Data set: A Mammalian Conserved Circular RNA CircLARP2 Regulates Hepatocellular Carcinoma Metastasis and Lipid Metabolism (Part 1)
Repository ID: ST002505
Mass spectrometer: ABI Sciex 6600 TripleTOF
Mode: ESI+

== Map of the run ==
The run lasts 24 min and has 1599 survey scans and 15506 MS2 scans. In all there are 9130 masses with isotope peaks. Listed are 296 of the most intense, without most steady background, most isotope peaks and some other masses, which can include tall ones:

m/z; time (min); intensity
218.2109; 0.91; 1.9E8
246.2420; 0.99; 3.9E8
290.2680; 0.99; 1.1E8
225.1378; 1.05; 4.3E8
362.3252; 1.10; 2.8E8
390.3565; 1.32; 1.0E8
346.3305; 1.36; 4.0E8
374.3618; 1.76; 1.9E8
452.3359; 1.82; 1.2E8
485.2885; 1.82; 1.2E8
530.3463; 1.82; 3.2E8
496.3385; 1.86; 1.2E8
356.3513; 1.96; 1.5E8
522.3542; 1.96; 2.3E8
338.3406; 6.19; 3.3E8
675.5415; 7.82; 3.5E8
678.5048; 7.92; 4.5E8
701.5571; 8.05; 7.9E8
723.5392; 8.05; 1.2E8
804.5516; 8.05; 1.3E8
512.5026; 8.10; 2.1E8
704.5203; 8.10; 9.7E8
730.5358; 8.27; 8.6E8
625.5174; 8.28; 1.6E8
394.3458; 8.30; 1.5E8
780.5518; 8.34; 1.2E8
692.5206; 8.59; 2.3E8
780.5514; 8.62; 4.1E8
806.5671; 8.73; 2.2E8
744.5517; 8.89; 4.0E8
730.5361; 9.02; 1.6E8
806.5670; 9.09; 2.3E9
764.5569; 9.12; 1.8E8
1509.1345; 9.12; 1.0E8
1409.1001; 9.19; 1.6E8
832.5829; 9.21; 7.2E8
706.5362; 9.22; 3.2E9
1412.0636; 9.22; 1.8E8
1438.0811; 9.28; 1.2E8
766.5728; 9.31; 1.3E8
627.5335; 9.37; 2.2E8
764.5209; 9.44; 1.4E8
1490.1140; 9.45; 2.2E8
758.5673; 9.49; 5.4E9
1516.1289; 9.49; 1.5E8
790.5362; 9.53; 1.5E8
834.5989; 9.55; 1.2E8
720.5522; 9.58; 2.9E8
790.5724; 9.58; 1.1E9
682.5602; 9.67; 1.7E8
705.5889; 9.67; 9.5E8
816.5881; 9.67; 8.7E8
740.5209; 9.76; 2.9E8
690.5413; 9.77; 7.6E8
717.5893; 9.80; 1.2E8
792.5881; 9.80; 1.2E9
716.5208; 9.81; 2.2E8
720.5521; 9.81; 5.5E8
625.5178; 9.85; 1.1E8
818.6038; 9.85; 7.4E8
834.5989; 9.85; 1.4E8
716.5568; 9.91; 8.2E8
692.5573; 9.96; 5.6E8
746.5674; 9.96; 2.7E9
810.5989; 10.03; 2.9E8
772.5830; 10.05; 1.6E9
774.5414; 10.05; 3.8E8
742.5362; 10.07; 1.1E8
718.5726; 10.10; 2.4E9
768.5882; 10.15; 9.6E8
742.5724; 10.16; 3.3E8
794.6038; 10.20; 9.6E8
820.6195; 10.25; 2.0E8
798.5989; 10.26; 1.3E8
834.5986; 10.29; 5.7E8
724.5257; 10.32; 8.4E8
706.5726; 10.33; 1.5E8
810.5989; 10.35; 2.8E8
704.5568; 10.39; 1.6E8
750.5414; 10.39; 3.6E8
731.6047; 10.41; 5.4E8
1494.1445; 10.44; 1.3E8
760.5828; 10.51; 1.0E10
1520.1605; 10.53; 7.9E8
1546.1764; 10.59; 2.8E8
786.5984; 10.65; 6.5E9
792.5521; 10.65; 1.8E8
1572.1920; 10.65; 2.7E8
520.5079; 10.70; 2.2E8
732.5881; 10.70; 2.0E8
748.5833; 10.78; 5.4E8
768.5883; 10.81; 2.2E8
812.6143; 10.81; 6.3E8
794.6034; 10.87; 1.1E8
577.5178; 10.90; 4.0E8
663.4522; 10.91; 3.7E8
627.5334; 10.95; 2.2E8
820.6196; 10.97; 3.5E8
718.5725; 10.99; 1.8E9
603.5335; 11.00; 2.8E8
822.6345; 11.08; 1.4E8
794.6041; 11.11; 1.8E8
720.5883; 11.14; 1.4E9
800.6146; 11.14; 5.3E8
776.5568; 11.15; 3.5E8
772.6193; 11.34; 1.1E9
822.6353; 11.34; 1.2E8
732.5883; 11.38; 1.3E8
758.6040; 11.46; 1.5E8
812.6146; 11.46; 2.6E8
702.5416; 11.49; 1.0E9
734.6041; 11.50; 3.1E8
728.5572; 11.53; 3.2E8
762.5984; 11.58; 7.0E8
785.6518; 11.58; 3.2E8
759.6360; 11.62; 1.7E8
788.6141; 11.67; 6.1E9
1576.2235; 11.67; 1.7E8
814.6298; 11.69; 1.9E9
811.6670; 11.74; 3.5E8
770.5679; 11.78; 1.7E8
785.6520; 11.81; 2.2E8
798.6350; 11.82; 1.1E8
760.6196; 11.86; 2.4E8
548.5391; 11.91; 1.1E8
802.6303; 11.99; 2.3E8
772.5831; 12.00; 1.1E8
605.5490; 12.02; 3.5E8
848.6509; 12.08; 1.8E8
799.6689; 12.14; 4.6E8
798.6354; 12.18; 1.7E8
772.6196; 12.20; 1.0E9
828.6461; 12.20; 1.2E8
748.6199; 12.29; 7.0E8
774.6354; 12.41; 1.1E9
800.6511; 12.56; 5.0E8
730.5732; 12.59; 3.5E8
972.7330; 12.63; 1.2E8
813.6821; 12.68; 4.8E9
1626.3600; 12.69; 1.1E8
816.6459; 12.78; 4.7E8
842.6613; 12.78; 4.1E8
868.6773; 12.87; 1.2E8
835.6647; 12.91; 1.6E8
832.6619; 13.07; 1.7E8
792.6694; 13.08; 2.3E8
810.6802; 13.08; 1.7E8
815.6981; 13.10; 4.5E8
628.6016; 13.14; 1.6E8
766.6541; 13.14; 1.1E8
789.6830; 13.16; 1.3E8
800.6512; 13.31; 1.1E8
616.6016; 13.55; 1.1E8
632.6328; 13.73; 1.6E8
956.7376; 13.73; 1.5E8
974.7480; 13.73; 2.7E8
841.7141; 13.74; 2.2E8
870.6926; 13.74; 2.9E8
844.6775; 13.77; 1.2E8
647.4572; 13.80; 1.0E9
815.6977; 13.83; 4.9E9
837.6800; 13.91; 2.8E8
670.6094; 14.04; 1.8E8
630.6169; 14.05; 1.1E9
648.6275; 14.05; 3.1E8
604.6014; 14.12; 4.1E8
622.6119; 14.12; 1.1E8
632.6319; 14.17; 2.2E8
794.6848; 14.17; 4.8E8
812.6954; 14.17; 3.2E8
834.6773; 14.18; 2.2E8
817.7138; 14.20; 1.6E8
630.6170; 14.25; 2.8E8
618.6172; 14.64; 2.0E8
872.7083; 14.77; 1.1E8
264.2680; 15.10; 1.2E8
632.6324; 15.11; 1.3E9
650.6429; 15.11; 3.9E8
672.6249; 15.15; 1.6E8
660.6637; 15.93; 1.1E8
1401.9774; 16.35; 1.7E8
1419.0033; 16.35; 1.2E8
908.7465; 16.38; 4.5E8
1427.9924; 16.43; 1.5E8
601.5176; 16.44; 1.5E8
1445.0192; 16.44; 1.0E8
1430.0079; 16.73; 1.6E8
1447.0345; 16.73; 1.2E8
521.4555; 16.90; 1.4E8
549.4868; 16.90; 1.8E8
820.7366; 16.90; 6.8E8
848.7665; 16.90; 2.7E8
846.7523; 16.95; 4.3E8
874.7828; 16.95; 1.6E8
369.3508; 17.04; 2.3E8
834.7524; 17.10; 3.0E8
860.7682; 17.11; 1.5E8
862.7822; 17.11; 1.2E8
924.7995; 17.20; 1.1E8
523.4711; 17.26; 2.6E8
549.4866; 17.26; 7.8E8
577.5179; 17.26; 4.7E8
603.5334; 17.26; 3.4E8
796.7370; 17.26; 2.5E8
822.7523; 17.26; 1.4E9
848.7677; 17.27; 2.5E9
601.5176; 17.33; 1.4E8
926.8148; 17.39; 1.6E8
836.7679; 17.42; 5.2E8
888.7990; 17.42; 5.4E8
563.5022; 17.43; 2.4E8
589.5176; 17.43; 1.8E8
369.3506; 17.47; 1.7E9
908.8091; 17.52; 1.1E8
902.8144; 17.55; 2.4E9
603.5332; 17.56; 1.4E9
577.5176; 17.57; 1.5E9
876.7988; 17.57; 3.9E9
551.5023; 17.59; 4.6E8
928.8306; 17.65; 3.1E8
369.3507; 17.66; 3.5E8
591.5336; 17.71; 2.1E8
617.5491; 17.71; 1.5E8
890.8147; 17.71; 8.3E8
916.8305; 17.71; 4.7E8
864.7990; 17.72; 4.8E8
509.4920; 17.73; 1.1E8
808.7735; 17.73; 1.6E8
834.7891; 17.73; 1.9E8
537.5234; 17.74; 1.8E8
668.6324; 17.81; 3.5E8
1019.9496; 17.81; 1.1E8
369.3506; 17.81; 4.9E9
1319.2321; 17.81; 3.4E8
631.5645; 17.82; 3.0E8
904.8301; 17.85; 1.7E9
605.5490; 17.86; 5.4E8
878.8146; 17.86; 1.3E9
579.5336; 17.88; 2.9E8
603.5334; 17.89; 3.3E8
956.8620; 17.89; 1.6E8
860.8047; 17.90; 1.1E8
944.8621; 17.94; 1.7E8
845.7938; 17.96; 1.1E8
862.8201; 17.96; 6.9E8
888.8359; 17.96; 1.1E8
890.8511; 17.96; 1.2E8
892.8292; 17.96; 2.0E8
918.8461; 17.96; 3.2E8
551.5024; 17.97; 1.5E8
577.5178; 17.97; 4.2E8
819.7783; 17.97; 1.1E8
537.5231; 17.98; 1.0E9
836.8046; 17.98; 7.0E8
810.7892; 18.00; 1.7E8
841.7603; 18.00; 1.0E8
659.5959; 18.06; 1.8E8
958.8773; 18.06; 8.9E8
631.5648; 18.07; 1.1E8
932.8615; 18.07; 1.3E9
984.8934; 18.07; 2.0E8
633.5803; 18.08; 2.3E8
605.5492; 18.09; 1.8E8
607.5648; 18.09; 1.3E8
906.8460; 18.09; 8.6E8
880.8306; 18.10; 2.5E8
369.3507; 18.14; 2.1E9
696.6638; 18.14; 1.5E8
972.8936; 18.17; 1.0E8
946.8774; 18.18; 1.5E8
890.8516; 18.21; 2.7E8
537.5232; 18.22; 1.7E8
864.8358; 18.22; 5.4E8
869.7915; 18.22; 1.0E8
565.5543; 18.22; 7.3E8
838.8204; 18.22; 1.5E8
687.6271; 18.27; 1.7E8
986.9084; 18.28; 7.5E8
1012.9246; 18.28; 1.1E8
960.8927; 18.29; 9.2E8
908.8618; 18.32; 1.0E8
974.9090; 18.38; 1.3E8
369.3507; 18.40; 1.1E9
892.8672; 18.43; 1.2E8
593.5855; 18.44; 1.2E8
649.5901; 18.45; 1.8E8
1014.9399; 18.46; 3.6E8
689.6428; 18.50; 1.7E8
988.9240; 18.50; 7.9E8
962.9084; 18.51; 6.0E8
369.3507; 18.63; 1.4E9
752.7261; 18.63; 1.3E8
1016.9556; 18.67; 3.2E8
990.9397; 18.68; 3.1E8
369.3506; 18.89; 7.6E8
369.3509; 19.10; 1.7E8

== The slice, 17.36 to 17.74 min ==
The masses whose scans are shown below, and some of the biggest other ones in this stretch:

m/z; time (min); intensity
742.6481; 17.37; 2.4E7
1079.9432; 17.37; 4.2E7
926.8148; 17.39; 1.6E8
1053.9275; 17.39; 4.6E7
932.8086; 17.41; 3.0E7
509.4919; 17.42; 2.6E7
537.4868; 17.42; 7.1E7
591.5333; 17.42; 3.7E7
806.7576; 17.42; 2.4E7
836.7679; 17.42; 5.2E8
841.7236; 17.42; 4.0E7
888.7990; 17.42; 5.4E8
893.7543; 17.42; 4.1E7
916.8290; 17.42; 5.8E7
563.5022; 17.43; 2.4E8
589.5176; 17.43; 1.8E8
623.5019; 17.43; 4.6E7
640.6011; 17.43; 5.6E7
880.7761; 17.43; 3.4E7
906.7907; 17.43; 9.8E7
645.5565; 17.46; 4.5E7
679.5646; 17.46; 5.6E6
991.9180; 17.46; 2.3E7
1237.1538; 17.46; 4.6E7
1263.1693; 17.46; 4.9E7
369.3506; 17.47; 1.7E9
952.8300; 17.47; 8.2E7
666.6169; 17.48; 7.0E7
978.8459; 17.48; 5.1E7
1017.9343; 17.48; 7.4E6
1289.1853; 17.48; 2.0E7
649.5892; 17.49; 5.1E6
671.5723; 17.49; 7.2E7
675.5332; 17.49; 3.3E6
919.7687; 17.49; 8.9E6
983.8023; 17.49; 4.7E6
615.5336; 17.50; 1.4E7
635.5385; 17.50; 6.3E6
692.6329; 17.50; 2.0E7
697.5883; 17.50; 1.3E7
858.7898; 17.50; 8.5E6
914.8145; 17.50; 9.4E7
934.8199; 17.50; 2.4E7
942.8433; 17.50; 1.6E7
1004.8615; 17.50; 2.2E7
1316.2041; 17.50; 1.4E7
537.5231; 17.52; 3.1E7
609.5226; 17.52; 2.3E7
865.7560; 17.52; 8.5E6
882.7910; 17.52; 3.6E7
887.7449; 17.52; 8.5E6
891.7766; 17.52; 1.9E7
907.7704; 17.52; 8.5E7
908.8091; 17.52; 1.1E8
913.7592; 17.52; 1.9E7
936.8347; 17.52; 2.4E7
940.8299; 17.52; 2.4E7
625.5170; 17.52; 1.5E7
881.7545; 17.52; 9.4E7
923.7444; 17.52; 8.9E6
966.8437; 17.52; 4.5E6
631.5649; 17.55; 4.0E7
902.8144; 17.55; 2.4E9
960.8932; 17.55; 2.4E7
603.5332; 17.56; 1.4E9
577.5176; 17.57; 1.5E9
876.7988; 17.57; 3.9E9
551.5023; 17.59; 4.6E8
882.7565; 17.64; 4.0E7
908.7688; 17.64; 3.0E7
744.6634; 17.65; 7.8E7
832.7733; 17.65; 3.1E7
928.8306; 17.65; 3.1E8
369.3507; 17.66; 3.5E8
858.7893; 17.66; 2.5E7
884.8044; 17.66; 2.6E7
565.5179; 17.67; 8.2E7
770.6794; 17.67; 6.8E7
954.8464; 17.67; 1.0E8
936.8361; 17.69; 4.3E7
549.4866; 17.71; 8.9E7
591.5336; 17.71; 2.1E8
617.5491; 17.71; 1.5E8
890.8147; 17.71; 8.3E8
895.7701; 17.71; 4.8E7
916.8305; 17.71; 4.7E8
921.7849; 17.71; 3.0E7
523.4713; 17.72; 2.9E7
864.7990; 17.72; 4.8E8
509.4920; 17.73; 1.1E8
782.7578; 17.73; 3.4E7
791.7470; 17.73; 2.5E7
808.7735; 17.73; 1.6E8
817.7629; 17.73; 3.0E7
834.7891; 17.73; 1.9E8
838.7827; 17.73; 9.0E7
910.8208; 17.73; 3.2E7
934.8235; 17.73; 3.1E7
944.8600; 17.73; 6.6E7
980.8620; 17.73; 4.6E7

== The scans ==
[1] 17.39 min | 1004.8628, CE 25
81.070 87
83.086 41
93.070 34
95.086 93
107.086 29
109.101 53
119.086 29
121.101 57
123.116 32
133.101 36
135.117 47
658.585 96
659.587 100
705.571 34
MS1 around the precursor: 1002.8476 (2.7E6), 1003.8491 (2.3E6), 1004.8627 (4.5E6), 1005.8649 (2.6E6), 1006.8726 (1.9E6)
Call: Best ion formula, uncertain: C65H114NO6+. Estimated probability 0.72.
Annotated peaks: 705.571 C46H75NO4+•; 659.587 C42H77NO4+•; 135.117 C10H15+; 133.101 C10H13+; 123.116 C9H15+; 121.101 C9H13+; 119.086 C9H11+; 109.101 C8H13+; 107.086 C8H11+; 95.086 C7H11+; 93.070 C7H9+; 83.086 C6H11+; 81.070 C6H9+

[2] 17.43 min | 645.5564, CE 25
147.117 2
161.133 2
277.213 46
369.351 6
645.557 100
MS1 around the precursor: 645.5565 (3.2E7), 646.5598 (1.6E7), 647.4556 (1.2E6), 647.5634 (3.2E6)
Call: A weak lead: CE 16:1, C43H74O2, [M+Na]+. Estimated probability 0.62.
Annotated peaks: 645.557 C43H74NaO2+ (precursor); 369.351 C27H45+; 277.213 C16H30NaO2+; 161.133 C12H17+; 147.117 C11H15+

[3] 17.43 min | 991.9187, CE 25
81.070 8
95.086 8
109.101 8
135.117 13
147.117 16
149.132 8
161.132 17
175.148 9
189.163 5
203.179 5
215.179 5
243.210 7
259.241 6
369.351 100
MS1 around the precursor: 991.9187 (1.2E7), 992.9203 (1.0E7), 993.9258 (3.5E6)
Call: Small ions: 161.132 C12H17+, 149.132 C11H17+, 147.117 C11H15+, 135.117 C10H15+, 109.101 C8H13+, 95.086 C7H11+, 81.070 C6H9+. No formula scored well. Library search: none.

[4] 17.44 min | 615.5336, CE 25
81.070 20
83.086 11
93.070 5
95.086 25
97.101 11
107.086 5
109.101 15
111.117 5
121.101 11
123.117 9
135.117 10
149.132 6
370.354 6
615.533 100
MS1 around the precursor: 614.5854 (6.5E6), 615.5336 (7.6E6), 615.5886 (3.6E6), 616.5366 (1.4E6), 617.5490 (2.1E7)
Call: Composition C40H71O4+; not identified further. Estimated probability 0.92.
Annotated peaks: 615.533 C40H71O4+ (precursor); 149.132 C11H17+; 135.117 C10H15+; 123.117 C9H15+; 121.101 C9H13+; 111.117 C8H15+; 109.101 C8H13+; 107.086 C8H11+; 97.101 C7H13+; 95.086 C7H11+; 93.070 C7H9+; 83.086 C6H11+; 81.070 C6H9+

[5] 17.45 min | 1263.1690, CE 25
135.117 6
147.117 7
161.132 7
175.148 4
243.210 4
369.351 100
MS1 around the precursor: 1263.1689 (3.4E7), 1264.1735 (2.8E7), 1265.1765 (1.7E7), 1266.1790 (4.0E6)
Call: [2M+NH4]+ of CE 16:1, C43H74O2. This ion alone may not settle the call. Estimated probability 0.91.
Annotated peaks: 369.351 C27H45+; 243.210 C18H27+; 175.148 C13H19+; 161.132 C12H17+; 147.117 C11H15+; 135.117 C10H15+

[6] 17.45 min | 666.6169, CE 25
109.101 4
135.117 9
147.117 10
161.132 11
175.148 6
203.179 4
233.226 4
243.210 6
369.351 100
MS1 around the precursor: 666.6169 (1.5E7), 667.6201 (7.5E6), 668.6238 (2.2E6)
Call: Fragments are those of a cholesteryl ester. Mass fits CE 18:2, C45H76O2, as [M+NH4]+. Double-bond position and branching are not determined.
Annotated peaks: 369.351 C27H45+; 233.226 C17H29+; 203.179 C15H23+; 175.148 C13H19+; 161.132 C12H17+; 147.117 C11H15+; 135.117 C10H15+; 109.101 C8H13+

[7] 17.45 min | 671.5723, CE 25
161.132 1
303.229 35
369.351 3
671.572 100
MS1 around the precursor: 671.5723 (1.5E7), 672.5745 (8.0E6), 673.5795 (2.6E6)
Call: Elutes with scan 6, and the two masses fit one molecule, C45H76O2, as [M+NH4]+ there and [M+Na]+ here. That would make the ion C45H76NaO2+.

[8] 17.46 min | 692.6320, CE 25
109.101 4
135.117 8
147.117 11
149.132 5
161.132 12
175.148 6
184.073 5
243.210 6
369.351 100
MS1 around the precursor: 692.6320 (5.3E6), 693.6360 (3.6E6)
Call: cholesteryl ester; CE 20:3; C47H78O2; [M+NH4]+.
Annotated peaks: 369.351 C27H45+; 243.210 C18H27+; 175.148 C13H19+; 161.132 C12H17+; 149.132 C11H17+; 147.117 C11H15+; 135.117 C10H15+; 109.101 C8H13+

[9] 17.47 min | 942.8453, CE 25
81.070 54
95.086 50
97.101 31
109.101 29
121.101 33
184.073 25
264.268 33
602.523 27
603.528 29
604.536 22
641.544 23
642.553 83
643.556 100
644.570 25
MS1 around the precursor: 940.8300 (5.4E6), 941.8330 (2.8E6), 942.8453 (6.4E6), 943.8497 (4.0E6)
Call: Best ion formula, uncertain: C60H112NO6+.

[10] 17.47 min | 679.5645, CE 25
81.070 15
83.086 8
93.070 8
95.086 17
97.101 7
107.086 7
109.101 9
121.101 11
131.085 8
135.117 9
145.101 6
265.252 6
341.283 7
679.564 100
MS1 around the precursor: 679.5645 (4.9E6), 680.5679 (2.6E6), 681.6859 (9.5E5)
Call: Likely formula C45H76O5 ([M+H-H2O]+, ion C45H75O4+). Estimated probability 0.80.
Annotated peaks: 679.564 C45H75O4+ (precursor); 265.252 C18H33O+; 145.101 C11H13+; 135.117 C10H15+; 131.085 C10H11+; 121.101 C9H13+; 109.101 C8H13+; 107.086 C8H11+; 97.101 C7H13+; 95.086 C7H11+; 93.070 C7H9+; 83.086 C6H11+; 81.070 C6H9+

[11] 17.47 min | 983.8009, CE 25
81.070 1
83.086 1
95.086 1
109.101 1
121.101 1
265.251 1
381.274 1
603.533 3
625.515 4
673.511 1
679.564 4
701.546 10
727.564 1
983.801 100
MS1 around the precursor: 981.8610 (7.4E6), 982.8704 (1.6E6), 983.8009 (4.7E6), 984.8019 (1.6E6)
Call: Best ion formula, uncertain: C63H108NaO6+.
Annotated peaks: 983.801 C63H108NaO6+ (precursor); 727.564 C47H76NaO4+; 701.546 C45H74NaO4+; 625.515 C39H70NaO4+; 265.251 C16H34NaO+; 121.101 C9H13+; 109.101 C8H13+; 95.086 C7H11+; 83.086 C6H11+; 81.070 C6H9+

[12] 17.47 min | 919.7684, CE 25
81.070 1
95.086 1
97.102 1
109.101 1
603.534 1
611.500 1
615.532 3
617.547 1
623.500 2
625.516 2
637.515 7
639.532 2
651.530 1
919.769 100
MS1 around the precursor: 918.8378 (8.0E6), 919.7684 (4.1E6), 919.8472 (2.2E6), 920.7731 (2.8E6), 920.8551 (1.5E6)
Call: Best ion formula, uncertain: C58H104NaO6+.
Annotated peaks: 919.769 C58H104NaO6+ (precursor); 639.532 C40H72NaO4+; 637.515 C40H70NaO4+; 625.516 C39H70NaO4+; 623.500 C39H68NaO4+; 617.547 C38H74NaO4+; 615.532 C38H72NaO4+; 611.500 C38H68NaO4+; 109.101 C8H13+; 97.102 C7H13+; 95.086 C7H11+; 81.070 C6H9+

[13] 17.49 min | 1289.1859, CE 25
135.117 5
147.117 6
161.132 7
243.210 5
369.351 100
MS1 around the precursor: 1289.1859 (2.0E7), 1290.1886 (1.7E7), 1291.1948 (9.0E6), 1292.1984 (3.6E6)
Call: Small ions: 161.132 C12H17+, 147.117 C11H15+, 135.117 C10H15+. No formula scored well. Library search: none.

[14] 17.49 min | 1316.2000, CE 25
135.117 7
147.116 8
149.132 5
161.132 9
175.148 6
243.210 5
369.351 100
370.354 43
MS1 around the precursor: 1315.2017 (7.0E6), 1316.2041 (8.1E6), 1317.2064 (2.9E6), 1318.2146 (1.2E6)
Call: Small ions: 161.132 C12H17+, 135.117 C10H15+. No formula scored well. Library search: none.

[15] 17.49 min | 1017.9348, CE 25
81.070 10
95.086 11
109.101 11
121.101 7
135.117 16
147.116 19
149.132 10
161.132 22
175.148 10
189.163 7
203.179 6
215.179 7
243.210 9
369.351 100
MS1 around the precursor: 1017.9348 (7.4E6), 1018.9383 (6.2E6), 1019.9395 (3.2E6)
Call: Small ions: 149.132 C11H17+, 147.116 C11H15+, 135.117 C10H15+, 121.101 C9H13+, 109.101 C8H13+, 95.086 C7H11+, 81.070 C6H9+. No formula scored well. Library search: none.

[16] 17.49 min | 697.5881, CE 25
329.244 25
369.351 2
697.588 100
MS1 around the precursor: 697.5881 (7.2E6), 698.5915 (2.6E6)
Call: Elutes with scan 8, and the two masses fit one molecule, C47H78O2, as [M+NH4]+ there and [M+Na]+ here. The ion is then C47H78NaO2+.
Annotated peaks: 697.588 C47H78NaO2+ (precursor); 369.351 C27H45+; 329.244 C20H34NaO2+

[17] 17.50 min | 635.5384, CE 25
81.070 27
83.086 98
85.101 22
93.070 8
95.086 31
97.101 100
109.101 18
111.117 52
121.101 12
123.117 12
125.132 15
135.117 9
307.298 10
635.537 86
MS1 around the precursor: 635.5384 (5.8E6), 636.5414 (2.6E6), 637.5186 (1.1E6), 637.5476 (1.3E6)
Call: Best ion formula, uncertain: C43H71O3+.
Annotated peaks: 635.537 C43H71O3+ (precursor); 135.117 C10H15+; 125.132 C9H17+; 123.117 C9H15+; 121.101 C9H13+; 111.117 C8H15+; 109.101 C8H13+; 97.101 C7H13+; 95.086 C7H11+; 93.070 C7H9+; 85.101 C6H13+; 83.086 C6H11+; 81.070 C6H9+

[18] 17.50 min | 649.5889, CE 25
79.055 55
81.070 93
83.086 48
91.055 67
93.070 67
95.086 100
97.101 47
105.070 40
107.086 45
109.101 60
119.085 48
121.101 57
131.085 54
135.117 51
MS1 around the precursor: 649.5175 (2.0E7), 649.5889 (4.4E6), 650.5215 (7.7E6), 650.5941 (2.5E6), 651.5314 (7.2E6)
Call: Tentative formulas, best first: C45H77O2+, score 0.57. If right, neutral C45H76O2, [M+H]+. Assuming C45H77O2+: assigned product ions: 135.117 C10H15+, 131.085 C10H11+, 121.101 C9H13+, 119.085 C9H11+, 109.101 C8H13+, 107.086 C8H11+, 105.070 C8H9+, 97.101 C7H13+, 95.086 C7H11+, 93.070 C7H9+, 91.055 C7H7+, 83.086 C6H11+, 81.070 C6H9+, 79.055 C6H7+. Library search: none. The spectrum may be mixed.

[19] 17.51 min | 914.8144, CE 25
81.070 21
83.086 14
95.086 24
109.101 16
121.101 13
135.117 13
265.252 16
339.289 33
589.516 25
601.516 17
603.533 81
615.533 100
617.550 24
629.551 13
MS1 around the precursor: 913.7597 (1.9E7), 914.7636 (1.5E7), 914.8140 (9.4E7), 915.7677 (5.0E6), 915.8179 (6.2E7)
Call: triacylglycerol; TG 55:4; C58H104O6; [M+NH4]+. Only the total of carbons and double bonds is known.
Annotated peaks: 629.551 C41H73O4+; 617.550 C40H73O4+; 615.533 C40H71O4+; 603.533 C39H71O4+; 339.289 C21H39O3+; 265.252 C18H33O+; 135.117 C10H15+; 121.101 C9H13+; 109.101 C8H13+; 95.086 C7H11+; 83.086 C6H11+; 81.070 C6H9+

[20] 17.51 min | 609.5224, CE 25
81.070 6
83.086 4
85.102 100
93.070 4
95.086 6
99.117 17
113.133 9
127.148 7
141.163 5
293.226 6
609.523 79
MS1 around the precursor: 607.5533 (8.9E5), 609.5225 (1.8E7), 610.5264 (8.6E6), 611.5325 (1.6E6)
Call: Best ion formula, uncertain: C41H69O3+. This ion alone may not settle the call. Estimated probability 0.74.
Annotated peaks: 609.523 C41H69O3+ (precursor); 293.226 C22H29+; 141.163 C10H21+; 127.148 C9H19+; 113.133 C8H17+; 99.117 C7H15+; 95.086 C7H11+; 93.070 C7H9+; 85.102 C6H13+; 83.086 C6H11+; 81.070 C6H9+

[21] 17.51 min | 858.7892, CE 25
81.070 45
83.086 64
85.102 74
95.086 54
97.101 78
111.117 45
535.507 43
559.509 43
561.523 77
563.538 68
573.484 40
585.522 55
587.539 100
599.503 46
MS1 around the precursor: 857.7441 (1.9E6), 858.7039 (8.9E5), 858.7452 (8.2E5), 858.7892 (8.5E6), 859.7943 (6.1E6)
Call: Best ion formula, uncertain: C55H104NO5+.
Annotated peaks: 587.539 C39H71O3+; 563.538 C37H71O3+; 561.523 C37H69O3+; 559.509 C37H67O3+; 535.507 C35H67O3+; 111.117 C8H15+; 97.101 C7H13+; 95.086 C7H11+; 85.102 C6H13+; 83.086 C6H11+; 81.070 C6H9+

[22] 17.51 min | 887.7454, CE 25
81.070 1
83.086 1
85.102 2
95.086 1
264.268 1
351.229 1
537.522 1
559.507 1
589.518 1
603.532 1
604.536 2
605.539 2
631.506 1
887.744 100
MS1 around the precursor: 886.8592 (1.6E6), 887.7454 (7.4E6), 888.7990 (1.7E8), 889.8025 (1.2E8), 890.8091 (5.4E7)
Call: Best ion formula, uncertain: C57H100NaO5+. This ion alone may not settle the call. Estimated probability 0.69.
Annotated peaks: 887.744 C57H100NaO5+ (precursor); 631.506 C41H68NaO3+; 603.532 C37H72NaO4+; 559.507 C35H68NaO3+; 351.229 C22H32NaO2+; 95.086 C7H11+; 85.102 C6H13+; 83.086 C6H11+; 81.070 C6H9+

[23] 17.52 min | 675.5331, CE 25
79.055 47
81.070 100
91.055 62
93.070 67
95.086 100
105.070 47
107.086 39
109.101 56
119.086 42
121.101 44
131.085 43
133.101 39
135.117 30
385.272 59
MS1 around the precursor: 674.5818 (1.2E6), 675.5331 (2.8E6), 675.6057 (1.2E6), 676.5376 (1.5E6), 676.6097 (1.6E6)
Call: Best ion formula, uncertain: C43H72NaO4+.
Annotated peaks: 385.272 C23H38NaO3+; 135.117 C10H15+; 133.101 C10H13+; 131.085 C10H11+; 121.101 C9H13+; 119.086 C9H11+; 109.101 C8H13+; 107.086 C8H11+; 105.070 C8H9+; 95.086 C7H11+; 93.070 C7H9+; 91.055 C7H7+; 81.070 C6H9+; 79.055 C6H7+

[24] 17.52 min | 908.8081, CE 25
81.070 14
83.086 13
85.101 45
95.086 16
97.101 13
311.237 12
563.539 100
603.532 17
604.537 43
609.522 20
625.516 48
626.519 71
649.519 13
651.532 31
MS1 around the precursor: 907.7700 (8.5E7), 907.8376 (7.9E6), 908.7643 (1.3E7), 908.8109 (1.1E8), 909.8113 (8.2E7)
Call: Small ions: 97.101 C7H13+, 95.086 C7H11+, 85.101 C6H13+, 83.086 C6H11+, 81.070 C6H9+. No formula scored well. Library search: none.

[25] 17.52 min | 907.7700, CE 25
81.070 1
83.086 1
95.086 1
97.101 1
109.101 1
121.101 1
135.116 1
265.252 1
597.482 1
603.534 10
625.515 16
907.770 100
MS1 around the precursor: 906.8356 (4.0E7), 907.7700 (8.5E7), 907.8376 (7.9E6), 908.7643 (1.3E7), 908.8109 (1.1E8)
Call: C57H104O6, [M+Na]+: TG 54:3 or an isomer (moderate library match).
Annotated peaks: 907.770 C57H104NaO6+ (precursor); 625.515 C39H70NaO4+; 265.252 C18H33O+; 135.116 C10H15+; 121.101 C9H13+; 109.101 C8H13+; 97.101 C7H13+; 95.086 C7H11+; 83.086 C6H11+; 81.070 C6H9+

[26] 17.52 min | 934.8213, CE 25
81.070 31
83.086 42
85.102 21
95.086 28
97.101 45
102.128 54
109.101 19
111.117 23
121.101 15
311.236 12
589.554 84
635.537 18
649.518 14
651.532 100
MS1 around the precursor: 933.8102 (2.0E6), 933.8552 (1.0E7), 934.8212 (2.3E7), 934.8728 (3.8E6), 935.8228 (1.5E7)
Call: Composition C61H108NO5+; not identified further. Estimated probability 0.98.
Annotated peaks: 649.518 C43H69O4+; 589.554 C39H73O3+; 121.101 C9H13+; 111.117 C8H15+; 109.101 C8H13+; 97.101 C7H13+; 95.086 C7H11+; 85.102 C6H13+; 83.086 C6H11+; 81.070 C6H9+

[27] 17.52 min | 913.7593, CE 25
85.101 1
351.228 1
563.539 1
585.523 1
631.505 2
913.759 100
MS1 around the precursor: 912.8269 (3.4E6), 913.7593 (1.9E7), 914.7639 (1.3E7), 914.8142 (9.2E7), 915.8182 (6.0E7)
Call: Best ion formula, uncertain: C59H102NaO5+. This ion alone may not settle the call. Estimated probability 0.59.
Annotated peaks: 913.759 C59H102NaO5+ (precursor); 631.505 C41H68NaO3+; 85.101 C6H13+

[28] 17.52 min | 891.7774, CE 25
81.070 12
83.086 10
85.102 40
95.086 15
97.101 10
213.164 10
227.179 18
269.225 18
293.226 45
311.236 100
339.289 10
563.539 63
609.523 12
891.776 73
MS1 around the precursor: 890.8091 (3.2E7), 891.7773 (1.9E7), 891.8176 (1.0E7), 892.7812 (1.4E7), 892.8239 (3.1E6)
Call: Small ions: 97.101 C7H13+, 95.086 C7H11+, 85.102 C6H13+, 83.086 C6H11+, 81.070 C6H9+. No formula scored well. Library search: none.

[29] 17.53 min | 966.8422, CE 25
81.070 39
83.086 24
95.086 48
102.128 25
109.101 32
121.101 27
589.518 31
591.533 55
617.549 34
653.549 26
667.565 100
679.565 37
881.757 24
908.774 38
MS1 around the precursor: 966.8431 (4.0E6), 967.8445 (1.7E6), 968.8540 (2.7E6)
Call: Composition C62H112NO6+; not identified further. Estimated probability 0.98. Class: Glycerolipids.
Annotated peaks: 908.774 C58H102NO6+ (loss of C4H10); 881.757 C57H101O6+ (loss of C5H11N); 679.565 C45H75O4+; 667.565 C44H75O4+; 653.549 C43H73O4+; 591.533 C38H71O4+; 589.518 C38H69O4+; 121.101 C9H13+; 109.101 C8H13+; 95.086 C7H11+; 83.086 C6H11+; 81.070 C6H9+

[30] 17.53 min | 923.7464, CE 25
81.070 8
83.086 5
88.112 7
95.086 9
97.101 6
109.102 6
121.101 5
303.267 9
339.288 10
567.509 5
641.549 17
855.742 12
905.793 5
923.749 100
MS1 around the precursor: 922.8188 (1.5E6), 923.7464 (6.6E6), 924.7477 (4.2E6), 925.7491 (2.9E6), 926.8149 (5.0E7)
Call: Elutes with scan 25, and the two masses fit one molecule, C57H104O6, as [M+Na]+ there and [M+K]+ here. So this ion is probably C57H104KO6+.

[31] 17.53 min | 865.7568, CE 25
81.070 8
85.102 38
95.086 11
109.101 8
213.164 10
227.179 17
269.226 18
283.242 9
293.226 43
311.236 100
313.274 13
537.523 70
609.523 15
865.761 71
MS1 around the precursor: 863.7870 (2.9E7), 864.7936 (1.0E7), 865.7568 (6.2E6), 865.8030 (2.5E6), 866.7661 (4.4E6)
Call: Best ion formula, uncertain: C55H102NaO5+. This ion alone may not settle the call. Estimated probability 0.77.
Annotated peaks: 865.761 C55H102NaO5+ (precursor); 609.523 C39H70NaO3+; 537.523 C35H69O3+; 313.274 C19H37O3+; 293.226 C22H29+; 283.242 C21H31+; 269.226 C20H29+; 227.179 C17H23+; 213.164 C16H21+; 109.101 C8H13+; 95.086 C7H11+; 85.102 C6H13+; 81.070 C6H9+

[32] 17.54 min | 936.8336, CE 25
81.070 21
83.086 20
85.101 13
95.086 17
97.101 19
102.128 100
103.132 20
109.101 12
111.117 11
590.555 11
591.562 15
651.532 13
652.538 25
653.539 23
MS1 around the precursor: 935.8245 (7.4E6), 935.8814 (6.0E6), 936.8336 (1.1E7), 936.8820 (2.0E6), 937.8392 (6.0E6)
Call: Best ion formula, uncertain: C61H110NO5+. A better scan would help confirm this. Estimated probability 0.70.
Annotated peaks: 653.539 C42H71NO4+•; 111.117 C8H15+; 109.101 C8H13+; 97.101 C7H13+; 95.086 C7H11+; 85.101 C6H13+; 83.086 C6H11+; 81.070 C6H9+

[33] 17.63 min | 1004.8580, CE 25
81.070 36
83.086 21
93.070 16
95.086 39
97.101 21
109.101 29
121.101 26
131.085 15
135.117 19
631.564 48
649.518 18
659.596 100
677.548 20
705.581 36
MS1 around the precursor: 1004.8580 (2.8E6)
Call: [M+NH4]+ of TG 62:8, C65H110O6 (rule-based lipid annotation).
Annotated peaks: 705.581 C47H77O4+; 659.596 C43H79O4+; 649.518 C43H69O4+; 135.117 C10H15+; 131.085 C10H11+; 121.101 C9H13+; 109.101 C8H13+; 97.101 C7H13+; 95.086 C7H11+; 93.070 C7H9+; 83.086 C6H11+; 81.070 C6H9+

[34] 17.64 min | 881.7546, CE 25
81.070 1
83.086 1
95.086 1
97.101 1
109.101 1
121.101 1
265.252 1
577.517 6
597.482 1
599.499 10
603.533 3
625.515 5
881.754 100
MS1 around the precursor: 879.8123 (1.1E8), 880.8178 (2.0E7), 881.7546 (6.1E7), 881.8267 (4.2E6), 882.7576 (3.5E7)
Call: Likely formula C55H102O6 ([M+Na]+, ion C55H102NaO6+). Estimated probability 0.98.
Annotated peaks: 881.754 C55H102NaO6+ (precursor); 603.533 C37H72NaO4+; 599.499 C37H68NaO4+; 577.517 C35H70NaO4+; 265.252 C18H33O+; 121.101 C9H13+; 109.101 C8H13+; 97.101 C7H13+; 95.086 C7H11+; 83.086 C6H11+; 81.070 C6H9+

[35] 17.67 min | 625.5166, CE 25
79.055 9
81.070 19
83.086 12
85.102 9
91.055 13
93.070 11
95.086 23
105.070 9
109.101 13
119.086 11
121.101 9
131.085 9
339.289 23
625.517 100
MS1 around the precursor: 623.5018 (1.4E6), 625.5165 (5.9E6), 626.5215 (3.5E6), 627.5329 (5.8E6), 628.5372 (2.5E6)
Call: Likely formula C41H70O5 ([M+H-H2O]+, ion C41H69O4+). Estimated probability 0.90.
Annotated peaks: 625.517 C41H69O4+ (precursor); 339.289 C21H39O3+; 131.085 C10H11+; 121.101 C9H13+; 119.086 C9H11+; 109.101 C8H13+; 105.070 C8H9+; 95.086 C7H11+; 93.070 C7H9+; 91.055 C7H7+; 85.102 C6H13+; 83.086 C6H11+; 81.070 C6H9+; 79.055 C6H7+

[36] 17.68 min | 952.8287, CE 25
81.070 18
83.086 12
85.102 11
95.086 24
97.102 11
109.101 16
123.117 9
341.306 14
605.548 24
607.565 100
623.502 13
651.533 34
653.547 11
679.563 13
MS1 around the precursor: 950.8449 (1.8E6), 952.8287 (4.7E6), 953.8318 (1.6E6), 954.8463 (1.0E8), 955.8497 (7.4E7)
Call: Likely formula C61H106O6 ([M+NH4]+, ion C61H110NO6+). Estimated probability 0.97. Class: Glycerolipids.
Annotated peaks: 651.533 C43H71O4+; 623.502 C41H67O4+; 607.565 C39H75O4+; 341.306 C21H41O3+; 123.117 C9H15+; 109.101 C8H13+; 97.102 C7H13+; 95.086 C7H11+; 85.102 C6H13+; 83.086 C6H11+; 81.070 C6H9+

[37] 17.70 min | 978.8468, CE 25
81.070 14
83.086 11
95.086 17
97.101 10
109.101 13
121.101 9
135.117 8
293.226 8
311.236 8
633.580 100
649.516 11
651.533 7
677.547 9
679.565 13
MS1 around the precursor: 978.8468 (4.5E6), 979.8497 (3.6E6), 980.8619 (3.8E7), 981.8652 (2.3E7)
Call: Likely formula C63H108O6 ([M+NH4]+, ion C63H112NO6+). Estimated probability 0.98.
Annotated peaks: 679.565 C45H75O4+; 633.580 C41H77O4+; 293.226 C22H29+; 135.117 C10H15+; 121.101 C9H13+; 109.101 C8H13+; 97.101 C7H13+; 95.086 C7H11+; 83.086 C6H11+; 81.070 C6H9+

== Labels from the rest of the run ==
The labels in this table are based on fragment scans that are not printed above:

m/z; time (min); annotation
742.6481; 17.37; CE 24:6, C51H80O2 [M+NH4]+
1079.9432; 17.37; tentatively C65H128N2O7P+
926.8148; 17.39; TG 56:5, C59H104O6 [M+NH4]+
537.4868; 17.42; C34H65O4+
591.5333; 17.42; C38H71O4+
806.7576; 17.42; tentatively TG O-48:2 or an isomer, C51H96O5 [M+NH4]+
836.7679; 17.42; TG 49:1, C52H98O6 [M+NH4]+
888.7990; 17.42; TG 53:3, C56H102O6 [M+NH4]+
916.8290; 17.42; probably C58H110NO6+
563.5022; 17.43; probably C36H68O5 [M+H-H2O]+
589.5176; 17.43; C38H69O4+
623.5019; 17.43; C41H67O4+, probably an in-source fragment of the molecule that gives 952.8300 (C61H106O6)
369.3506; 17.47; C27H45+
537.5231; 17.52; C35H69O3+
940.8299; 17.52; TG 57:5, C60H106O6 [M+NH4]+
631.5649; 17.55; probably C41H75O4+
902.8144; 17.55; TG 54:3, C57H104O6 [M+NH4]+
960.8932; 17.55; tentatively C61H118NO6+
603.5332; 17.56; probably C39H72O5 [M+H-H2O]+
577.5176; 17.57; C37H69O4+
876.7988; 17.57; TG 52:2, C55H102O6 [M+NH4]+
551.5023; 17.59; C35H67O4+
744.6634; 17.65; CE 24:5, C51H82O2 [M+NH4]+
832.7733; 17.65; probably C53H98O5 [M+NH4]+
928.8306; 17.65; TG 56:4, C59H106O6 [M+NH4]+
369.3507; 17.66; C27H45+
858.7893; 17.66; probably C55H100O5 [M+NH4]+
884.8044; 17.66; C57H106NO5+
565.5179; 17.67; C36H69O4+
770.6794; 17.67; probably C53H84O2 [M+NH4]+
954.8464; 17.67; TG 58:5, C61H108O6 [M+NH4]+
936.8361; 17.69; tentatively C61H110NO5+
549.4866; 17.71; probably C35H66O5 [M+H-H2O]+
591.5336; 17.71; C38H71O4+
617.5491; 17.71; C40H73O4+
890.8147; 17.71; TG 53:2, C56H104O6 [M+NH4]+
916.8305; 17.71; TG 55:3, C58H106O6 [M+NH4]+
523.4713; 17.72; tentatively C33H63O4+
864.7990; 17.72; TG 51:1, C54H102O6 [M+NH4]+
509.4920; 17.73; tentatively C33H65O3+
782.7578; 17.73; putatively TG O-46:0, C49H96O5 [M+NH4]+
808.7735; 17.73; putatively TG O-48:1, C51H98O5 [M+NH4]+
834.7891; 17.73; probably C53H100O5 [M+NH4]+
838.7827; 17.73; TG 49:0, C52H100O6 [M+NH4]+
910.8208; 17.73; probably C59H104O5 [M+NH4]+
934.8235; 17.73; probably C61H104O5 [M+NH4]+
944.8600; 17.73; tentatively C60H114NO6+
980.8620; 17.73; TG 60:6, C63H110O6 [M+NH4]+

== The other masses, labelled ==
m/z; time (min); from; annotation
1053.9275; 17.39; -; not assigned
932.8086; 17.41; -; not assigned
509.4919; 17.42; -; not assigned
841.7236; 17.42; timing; probably [M+Na]+ of the molecule that gives 836.7679 (TG 49:1)
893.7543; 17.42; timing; probably [M+Na]+ of the molecule that gives 888.7990 (TG 53:3)
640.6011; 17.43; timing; probably [M+NH4]+ of the molecule that gives 645.5565 (tentatively CE 16:1)
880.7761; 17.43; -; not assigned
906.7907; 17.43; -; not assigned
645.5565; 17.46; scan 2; tentatively CE 16:1, C43H74O2 [M+Na]+
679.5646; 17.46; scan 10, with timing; C45H75O4+, probably an in-source fragment of the molecule that gives 978.8459 (C63H108O6)
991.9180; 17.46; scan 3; not assigned
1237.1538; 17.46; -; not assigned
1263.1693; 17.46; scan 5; likely CE 16:1, C43H74O2 [2M+NH4]+
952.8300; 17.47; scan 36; probably C61H106O6 [M+NH4]+
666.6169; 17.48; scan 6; CE 18:2, C45H76O2 [M+NH4]+
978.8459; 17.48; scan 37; probably C63H108O6 [M+NH4]+
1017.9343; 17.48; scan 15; not assigned
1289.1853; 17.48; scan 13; not assigned
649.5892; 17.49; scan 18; not assigned
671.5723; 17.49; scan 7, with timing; probably [M+Na]+ of the molecule that gives 666.6169 (CE 18:2)
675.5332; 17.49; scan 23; tentatively C43H72NaO4+
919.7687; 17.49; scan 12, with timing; probably [M+Na]+ of the molecule that gives 914.8145 (TG 55:4)
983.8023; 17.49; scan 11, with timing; probably [M+Na]+ of the molecule that gives 978.8459 (C63H108O6)
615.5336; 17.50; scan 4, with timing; C40H71O4+, probably an in-source fragment of the molecule that gives 914.8145 (TG 55:4)
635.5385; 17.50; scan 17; tentatively C43H71O3+
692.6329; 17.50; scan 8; CE 20:3, C47H78O2 [M+NH4]+
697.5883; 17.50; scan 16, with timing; probably [M+Na]+ of the molecule that gives 692.6329 (CE 20:3)
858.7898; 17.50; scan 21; tentatively C55H104NO5+
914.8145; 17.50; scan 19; TG 55:4, C58H104O6 [M+NH4]+
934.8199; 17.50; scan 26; C61H108NO5+
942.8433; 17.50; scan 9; tentatively C60H112NO6+
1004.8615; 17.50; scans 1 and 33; TG 62:8, C65H110O6 [M+NH4]+
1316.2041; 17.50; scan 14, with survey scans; probably an isotope peak of 1315.2008
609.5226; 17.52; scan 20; tentatively C41H69O3+
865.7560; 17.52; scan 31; tentatively C55H102NaO5+
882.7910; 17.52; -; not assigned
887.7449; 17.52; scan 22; tentatively C57H100NaO5+
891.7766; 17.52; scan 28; not assigned
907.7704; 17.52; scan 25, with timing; probably [M+Na]+ of the molecule that gives 902.8144 (TG 54:3)
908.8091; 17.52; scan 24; not assigned
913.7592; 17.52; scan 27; tentatively C59H102NaO5+
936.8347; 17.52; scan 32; tentatively C61H110NO5+
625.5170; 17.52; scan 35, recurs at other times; probably C41H70O5 [M+H-H2O]+ (perhaps background, or a peak's tail)
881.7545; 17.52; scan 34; probably C55H102O6 [M+Na]+
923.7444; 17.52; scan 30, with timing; probably [M+K]+ of the molecule that gives 902.8144 (TG 54:3)
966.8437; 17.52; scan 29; C62H112NO6+
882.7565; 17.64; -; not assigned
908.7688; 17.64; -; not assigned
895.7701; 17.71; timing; probably [M+Na]+ of the molecule that gives 890.8147 (TG 53:2)
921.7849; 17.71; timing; probably [M+Na]+ of the molecule that gives 916.8305 (TG 55:3)
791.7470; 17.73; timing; probably [M+H]+ of the molecule that gives 808.7735 (putatively TG O-48:1)
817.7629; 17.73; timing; probably [M+H]+ of the molecule that gives 834.7891 (C53H100O5)

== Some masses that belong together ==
- At 17.42 min, 2 masses probably come from one molecule, TG 53:3 (C56H102O6): 888.7990 [M+NH4]+ and 893.7543 [M+Na]+.
- At 17.42 min, 2 masses probably come from one molecule, TG 49:1 (C52H98O6): 836.7679 [M+NH4]+ and 841.7236 [M+Na]+.
- At 17.46 min, 2 masses probably come from one molecule, tentatively CE 16:1 (C43H74O2): 645.5565 [M+Na]+ and 640.6011 [M+NH4]+.
- At 17.47 min, 2 masses probably come from one molecule, C61H106O6: 952.8300 [M+NH4]+ and 623.5019 fragment.
- At 17.48 min, 2 masses probably come from one molecule, CE 18:2 (C45H76O2): 666.6169 [M+NH4]+ and 671.5723 [M+Na]+.
- At 17.48 min, 3 masses probably come from one molecule, C63H108O6: 978.8459 [M+NH4]+, 983.8023 [M+Na]+ and 679.5646 fragment.
- At 17.50 min, 3 masses probably come from one molecule, TG 55:4 (C58H104O6): 914.8145 [M+NH4]+, 919.7687 [M+Na]+ and 615.5336 fragment.
- At 17.50 min, 2 masses probably come from one molecule, CE 20:3 (C47H78O2): 692.6329 [M+NH4]+ and 697.5883 [M+Na]+.
- At 17.55 min, 3 masses probably come from one molecule, TG 54:3 (C57H104O6): 902.8144 [M+NH4]+, 907.7704 [M+Na]+ and 923.7444 [M+K]+.
- At 17.71 min, 2 masses probably come from one molecule, TG 53:2 (C56H104O6): 890.8147 [M+NH4]+ and 895.7701 [M+Na]+.
- At 17.71 min, 2 masses probably come from one molecule, TG 55:3 (C58H106O6): 916.8305 [M+NH4]+ and 921.7849 [M+Na]+.
- At 17.73 min, 2 masses probably come from one molecule, putatively TG O-48:1 (C51H98O5): 808.7735 [M+NH4]+ and 791.7470 [M+H]+.
- At 17.73 min, 2 masses probably come from one molecule, C53H100O5: 834.7891 [M+NH4]+ and 817.7629 [M+H]+.